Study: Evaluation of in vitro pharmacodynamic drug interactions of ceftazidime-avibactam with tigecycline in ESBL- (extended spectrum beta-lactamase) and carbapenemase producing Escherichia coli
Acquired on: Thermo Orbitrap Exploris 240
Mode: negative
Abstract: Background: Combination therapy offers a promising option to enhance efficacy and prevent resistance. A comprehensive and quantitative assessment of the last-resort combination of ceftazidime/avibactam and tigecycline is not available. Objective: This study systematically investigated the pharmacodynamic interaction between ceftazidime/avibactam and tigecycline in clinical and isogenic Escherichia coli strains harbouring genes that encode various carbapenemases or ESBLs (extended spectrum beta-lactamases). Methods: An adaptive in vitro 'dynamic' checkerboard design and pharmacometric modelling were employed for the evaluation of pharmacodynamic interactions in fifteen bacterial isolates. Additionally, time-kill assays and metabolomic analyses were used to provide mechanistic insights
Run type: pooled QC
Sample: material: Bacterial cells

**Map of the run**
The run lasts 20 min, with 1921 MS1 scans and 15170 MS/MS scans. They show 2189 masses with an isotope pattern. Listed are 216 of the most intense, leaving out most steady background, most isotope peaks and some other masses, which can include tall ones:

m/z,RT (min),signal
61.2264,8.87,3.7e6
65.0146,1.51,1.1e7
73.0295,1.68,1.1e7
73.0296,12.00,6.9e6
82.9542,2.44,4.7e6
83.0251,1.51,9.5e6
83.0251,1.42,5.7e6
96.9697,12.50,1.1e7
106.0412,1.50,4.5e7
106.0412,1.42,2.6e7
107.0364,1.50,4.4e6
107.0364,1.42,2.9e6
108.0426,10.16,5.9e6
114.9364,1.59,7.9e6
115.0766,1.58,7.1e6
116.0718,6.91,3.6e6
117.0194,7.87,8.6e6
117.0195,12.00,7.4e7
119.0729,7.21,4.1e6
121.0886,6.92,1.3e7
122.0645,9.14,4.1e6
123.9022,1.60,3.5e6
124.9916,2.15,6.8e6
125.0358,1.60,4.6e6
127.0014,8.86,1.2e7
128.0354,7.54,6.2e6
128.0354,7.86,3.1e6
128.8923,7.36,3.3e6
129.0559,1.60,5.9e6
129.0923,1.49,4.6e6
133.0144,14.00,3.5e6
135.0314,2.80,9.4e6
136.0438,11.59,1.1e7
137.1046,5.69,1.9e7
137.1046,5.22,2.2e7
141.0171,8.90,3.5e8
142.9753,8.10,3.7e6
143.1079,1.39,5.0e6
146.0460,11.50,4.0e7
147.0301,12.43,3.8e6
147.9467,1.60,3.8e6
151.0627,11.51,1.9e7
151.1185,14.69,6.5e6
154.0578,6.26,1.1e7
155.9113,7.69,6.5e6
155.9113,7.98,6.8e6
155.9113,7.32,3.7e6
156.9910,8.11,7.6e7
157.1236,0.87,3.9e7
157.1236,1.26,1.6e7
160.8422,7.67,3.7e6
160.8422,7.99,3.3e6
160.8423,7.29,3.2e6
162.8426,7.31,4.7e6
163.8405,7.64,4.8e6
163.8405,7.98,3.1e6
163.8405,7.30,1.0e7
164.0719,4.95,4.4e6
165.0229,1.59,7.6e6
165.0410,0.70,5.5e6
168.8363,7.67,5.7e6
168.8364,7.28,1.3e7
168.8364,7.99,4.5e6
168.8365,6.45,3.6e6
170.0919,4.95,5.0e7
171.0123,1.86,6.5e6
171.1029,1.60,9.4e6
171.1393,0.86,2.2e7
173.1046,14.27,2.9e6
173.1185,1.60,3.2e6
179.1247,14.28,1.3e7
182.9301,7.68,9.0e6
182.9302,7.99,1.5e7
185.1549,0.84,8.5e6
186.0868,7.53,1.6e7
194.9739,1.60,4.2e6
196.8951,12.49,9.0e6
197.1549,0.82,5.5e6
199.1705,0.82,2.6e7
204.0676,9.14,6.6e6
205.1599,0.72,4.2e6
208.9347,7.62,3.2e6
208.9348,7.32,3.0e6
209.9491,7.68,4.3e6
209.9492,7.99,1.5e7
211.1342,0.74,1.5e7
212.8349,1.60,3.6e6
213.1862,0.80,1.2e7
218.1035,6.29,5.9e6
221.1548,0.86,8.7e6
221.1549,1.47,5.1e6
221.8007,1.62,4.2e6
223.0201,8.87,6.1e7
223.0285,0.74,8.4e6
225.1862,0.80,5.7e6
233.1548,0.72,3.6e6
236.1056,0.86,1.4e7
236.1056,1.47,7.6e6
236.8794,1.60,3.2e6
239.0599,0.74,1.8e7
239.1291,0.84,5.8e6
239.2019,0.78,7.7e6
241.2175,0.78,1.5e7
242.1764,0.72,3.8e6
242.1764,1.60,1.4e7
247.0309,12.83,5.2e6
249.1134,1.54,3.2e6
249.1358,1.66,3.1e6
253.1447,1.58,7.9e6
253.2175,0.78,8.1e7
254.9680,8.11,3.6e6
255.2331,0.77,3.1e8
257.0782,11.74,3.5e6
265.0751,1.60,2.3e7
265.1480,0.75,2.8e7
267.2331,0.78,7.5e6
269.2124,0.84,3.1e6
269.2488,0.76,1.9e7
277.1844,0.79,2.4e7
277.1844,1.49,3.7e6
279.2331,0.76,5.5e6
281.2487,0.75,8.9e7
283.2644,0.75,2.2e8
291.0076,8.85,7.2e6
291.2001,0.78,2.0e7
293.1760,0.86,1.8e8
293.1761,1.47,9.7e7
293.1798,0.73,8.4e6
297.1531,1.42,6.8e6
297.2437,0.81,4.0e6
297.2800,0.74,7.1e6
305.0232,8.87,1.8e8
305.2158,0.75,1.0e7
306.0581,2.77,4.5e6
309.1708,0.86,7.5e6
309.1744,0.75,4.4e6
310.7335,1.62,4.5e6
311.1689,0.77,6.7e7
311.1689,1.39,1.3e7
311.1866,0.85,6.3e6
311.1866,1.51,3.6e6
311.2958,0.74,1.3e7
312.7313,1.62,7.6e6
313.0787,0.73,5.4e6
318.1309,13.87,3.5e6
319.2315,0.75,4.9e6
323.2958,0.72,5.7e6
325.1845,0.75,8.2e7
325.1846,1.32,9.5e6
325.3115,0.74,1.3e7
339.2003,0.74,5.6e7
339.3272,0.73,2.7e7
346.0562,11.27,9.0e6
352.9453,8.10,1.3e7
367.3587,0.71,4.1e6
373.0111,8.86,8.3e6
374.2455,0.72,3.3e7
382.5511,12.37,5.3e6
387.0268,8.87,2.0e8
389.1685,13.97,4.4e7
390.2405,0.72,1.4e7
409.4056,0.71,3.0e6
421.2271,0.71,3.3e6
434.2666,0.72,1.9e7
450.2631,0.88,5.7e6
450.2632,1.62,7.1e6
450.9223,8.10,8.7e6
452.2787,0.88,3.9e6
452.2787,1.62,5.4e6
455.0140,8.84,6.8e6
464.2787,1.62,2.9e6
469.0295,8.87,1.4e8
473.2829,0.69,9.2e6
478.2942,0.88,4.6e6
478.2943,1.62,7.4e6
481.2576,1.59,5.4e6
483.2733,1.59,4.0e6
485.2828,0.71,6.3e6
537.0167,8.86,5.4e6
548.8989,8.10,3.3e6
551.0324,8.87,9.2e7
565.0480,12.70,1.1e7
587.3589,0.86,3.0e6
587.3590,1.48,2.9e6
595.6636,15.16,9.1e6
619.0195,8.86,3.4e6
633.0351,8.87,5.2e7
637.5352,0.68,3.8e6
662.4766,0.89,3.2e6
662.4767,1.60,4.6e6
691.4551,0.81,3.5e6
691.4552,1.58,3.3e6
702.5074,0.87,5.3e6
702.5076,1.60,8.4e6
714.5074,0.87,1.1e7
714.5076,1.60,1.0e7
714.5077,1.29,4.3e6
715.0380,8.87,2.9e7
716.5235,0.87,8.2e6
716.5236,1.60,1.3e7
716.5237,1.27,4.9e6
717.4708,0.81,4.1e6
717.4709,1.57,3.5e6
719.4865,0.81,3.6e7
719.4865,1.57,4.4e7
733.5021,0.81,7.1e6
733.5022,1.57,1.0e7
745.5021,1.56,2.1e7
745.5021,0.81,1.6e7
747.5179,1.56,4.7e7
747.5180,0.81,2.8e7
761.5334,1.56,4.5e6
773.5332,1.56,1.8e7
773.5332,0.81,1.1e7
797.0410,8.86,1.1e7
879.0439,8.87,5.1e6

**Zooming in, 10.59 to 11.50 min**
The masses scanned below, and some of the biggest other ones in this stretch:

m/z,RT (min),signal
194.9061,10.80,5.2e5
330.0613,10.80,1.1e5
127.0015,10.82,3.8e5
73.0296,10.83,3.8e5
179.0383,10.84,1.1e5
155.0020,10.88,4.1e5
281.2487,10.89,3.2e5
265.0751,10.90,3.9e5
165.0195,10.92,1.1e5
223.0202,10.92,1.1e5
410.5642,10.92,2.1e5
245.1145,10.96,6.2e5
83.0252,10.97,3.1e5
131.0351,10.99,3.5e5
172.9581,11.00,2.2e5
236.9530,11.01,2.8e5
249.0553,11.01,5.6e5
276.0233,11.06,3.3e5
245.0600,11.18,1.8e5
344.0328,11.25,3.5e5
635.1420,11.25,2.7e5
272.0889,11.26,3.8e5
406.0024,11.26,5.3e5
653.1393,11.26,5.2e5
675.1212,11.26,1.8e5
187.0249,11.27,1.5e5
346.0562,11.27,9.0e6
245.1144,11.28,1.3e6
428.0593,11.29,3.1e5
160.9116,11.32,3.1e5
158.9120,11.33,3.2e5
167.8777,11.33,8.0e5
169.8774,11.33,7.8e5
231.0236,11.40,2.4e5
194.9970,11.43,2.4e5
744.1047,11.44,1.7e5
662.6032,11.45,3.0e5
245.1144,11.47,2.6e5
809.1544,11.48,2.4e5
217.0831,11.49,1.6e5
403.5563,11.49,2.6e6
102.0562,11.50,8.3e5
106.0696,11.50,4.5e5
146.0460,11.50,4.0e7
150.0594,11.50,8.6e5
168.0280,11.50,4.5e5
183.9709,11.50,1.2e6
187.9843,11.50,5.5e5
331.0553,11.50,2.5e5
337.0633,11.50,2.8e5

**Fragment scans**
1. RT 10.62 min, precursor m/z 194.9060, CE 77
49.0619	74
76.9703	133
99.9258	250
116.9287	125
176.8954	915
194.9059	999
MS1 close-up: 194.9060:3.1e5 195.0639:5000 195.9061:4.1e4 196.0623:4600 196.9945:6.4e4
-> Reads as inorganic or metal-containing ion. (p = 0.80)

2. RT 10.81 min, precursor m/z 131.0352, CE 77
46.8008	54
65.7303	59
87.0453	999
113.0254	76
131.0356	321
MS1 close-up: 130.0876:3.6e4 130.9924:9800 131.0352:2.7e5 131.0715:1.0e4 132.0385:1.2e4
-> The ion is C5H7O4-. (p = 1.00). Likely class: Fatty Acyls.
Peak assignments:
131.0356: C5H7O4- (precursor)
113.0254: C5H5O3- (loss of H2O)
87.0453: C4H7O2- (loss of CO2)

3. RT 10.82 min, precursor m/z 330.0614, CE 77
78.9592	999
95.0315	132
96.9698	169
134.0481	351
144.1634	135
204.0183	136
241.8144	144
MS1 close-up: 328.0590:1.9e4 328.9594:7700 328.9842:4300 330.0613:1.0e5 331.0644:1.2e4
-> [M-H]- of C10H14N5O6P; probably Deoxyadenosine monophosphate, Nc1ncnc2c1ncn2C1CC(O)C(COP(=O)(O)O)O1 or a near isomer. (p = 0.76).
Chance of each structure for C10H14N5O6P [M-H]-:
Deoxyadenosine monophosphate, Nc1ncnc2c1ncn2C1CC(O)C(COP(=O)(O)O)O1: 0.21
Nc1ncnc2c1ncn2C1CC(OP(=O)(O)O)C(CO)O1: 0.04
none of these: 0.75
Peak assignments:
204.0183: C5H7N3O4P- (loss of C5H6N2O2)
96.9698: H2O4P-
78.9592: O3P-

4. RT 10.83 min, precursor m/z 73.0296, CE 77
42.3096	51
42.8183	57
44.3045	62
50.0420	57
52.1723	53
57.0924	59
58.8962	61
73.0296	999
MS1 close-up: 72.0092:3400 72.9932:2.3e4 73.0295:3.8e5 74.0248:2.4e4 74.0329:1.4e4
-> Tentative composition C3H5O2-. A better scan would help confirm this.

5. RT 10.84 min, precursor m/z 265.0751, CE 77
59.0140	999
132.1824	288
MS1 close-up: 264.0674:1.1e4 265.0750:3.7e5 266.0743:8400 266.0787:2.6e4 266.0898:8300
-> Ion C10H17O6S-, likely [M-H]- of C10H18O6S; structure open. A better scan would help confirm this. (p = 0.70).
Peak assignments:
59.0140: C2H3O2-

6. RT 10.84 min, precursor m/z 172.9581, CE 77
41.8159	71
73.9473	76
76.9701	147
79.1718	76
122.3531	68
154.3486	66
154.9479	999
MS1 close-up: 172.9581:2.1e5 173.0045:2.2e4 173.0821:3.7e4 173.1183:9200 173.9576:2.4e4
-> Reads as inorganic or metal-containing ion. A better scan would help confirm this. (p = 0.78)

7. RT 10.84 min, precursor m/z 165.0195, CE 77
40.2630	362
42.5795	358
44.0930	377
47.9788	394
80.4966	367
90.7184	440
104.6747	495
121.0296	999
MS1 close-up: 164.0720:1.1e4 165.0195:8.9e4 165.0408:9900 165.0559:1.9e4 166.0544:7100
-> The ion is C8H5O4-. A better scan would help confirm this. Some main peaks are unassigned, so the spectrum may be mixed.

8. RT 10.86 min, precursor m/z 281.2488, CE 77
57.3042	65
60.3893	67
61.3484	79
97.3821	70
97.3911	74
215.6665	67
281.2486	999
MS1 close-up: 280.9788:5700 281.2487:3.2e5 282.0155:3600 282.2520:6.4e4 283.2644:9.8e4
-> The ion is C18H33O2-. A better scan would help confirm this.

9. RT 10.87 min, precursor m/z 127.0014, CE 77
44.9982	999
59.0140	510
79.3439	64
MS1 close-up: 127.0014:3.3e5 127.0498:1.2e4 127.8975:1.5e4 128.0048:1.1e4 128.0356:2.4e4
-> Probably not a sample metabolite as such: salt cluster ion, C3H4O4Na-. (p = 0.97)

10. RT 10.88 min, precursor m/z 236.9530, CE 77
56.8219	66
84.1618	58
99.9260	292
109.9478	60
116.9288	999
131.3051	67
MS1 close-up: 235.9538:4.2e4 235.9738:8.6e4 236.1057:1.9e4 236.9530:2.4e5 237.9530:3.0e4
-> Reads as inorganic or metal-containing ion. A better scan would help confirm this. (p = 0.78)

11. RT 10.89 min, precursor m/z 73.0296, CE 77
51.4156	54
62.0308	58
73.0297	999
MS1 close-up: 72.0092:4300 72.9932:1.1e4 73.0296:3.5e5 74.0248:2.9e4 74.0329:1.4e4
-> The ion is C3H5O2-. A better scan would help confirm this.

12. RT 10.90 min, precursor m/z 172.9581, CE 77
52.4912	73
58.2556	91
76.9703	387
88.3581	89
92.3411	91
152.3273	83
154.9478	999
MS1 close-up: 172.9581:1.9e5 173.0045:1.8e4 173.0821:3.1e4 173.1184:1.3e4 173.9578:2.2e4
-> Tentative composition C2H5O5S2-. A better scan would help confirm this. (p = 0.70).
Peak assignments:
154.9478: C2H3O4S2- (loss of H2O)
76.9703: CHO2S- (loss of CH4O3S)

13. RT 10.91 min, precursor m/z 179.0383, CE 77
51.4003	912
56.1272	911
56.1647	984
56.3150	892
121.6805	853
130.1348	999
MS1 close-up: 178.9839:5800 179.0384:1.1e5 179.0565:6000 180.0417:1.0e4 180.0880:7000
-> Tentative composition C6H11O4S-. Another ion of the same compound would help confirm this. Some main peaks are unassigned, so the spectrum may be mixed.

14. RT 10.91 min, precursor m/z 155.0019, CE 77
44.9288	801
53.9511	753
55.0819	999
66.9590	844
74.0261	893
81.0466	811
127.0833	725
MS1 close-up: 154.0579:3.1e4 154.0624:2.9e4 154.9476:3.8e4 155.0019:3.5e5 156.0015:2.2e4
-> Tentative composition C3H7O5S-. A better scan would help confirm this. Some main peaks are unassigned, so the spectrum may be mixed.

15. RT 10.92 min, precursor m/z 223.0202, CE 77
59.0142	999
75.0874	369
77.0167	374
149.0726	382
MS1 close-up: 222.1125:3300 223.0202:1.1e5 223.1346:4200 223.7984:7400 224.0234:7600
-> Probably not a sample metabolite as such: salt cluster ion, C6H9O6Na2-. A better scan would help confirm this. (p = 0.95)

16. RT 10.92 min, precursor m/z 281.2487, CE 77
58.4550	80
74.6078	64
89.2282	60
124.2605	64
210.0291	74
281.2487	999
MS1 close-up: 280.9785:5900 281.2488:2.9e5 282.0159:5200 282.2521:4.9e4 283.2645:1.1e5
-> Tentative composition C18H33O2-. A better scan would help confirm this.

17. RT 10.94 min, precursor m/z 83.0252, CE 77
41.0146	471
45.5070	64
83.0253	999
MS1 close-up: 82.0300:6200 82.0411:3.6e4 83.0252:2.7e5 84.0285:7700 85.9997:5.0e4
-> The ion is C3H3N2O-. A better scan would help confirm this. (p = 0.98).
Chance of each structure for C3H4N2O [M-H]-:
1,3-Dihydroimidazol-2-one, O=c1[nH]cc[nH]1: 0.26
Cyanoacetamide, N#CCC(N)=O: 0.04
4H-1,3-oxazol-5-imine, N=C1CN=CO1: 0.04
none of these: 0.66

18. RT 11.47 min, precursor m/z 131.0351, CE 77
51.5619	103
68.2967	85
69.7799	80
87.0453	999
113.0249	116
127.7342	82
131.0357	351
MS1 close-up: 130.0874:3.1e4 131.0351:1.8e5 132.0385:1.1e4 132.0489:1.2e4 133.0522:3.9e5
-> The ion is C5H7O4-. (p = 1.00). Likely class: Fatty Acyls.
Peak assignments:
131.0357: C5H7O4- (precursor)
113.0249: C5H5O3- (loss of H2O)
87.0453: C4H7O2- (loss of CO2)

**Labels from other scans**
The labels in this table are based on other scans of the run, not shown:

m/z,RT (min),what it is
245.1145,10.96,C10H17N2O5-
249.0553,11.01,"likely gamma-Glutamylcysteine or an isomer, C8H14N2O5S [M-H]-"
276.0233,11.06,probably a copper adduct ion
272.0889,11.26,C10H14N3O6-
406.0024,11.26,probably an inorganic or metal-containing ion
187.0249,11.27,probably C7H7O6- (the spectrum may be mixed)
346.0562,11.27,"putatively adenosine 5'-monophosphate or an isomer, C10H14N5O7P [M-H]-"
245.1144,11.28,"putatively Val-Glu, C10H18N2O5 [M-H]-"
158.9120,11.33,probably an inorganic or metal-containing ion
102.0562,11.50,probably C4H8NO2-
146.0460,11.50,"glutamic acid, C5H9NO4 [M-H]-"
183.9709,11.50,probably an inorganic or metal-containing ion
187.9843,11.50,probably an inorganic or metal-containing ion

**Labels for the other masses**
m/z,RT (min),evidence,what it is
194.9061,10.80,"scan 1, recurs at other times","probably an inorganic or metal-containing ion (perhaps background, or a peak's tail)"
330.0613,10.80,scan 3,"likely Deoxyadenosine monophosphate or an isomer, C10H14N5O6P [M-H]-"
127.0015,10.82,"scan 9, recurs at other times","probably a salt cluster ion (perhaps background, or a peak's tail)"
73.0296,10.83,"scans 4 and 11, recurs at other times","tentatively C3H5O2- (perhaps background, or a peak's tail)"
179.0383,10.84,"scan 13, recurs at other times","tentatively C6H11O4S- (the spectrum may be mixed) (perhaps background, or a peak's tail)"
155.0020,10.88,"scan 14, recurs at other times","tentatively C3H7O5S- (the spectrum may be mixed) (perhaps background, or a peak's tail)"
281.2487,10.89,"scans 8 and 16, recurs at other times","probably C18H33O2- (perhaps background, or a peak's tail)"
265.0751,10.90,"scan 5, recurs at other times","probably C10H18O6S [M-H]- (perhaps background, or a peak's tail)"
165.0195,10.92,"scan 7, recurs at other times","probably C8H5O4- (the spectrum may be mixed) (perhaps background, or a peak's tail)"
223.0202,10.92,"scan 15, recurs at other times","probably a salt cluster ion (perhaps background, or a peak's tail)"
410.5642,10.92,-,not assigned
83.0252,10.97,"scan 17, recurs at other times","probably C3H3N2O- (perhaps background, or a peak's tail)"
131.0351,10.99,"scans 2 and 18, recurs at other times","C5H7O4- (perhaps background, or a peak's tail)"
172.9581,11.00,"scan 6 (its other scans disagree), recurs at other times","probably an inorganic or metal-containing ion (perhaps background, or a peak's tail)"
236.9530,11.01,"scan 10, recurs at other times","probably an inorganic or metal-containing ion (perhaps background, or a peak's tail)"
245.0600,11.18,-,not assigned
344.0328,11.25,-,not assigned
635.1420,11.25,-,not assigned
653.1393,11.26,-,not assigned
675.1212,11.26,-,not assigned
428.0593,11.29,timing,probably [M-H+CH3COONa]- of the molecule that gives 346.0562 (putatively adenosine 5'-monophosphate or an isomer)
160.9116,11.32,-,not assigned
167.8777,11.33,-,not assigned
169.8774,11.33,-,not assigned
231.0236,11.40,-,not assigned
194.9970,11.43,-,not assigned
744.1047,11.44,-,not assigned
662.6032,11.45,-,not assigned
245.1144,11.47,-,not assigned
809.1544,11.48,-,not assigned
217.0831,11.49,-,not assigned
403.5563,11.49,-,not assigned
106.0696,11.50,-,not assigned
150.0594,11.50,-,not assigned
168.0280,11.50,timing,probably [M+Na-2H]- of the molecule that gives 146.0460 (glutamic acid)
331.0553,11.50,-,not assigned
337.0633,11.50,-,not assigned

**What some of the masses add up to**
- At 11.27 min, 2 masses probably come from one molecule, putatively adenosine 5'-monophosphate or an isomer (C10H14N5O7P): 346.0562 [M-H]- and 428.0593 [M-H+CH3COONa]-.
- At 11.50 min, 2 masses probably come from one molecule, glutamic acid (C5H9NO4): 146.0460 [M-H]- and 168.0280 [M+Na-2H]-.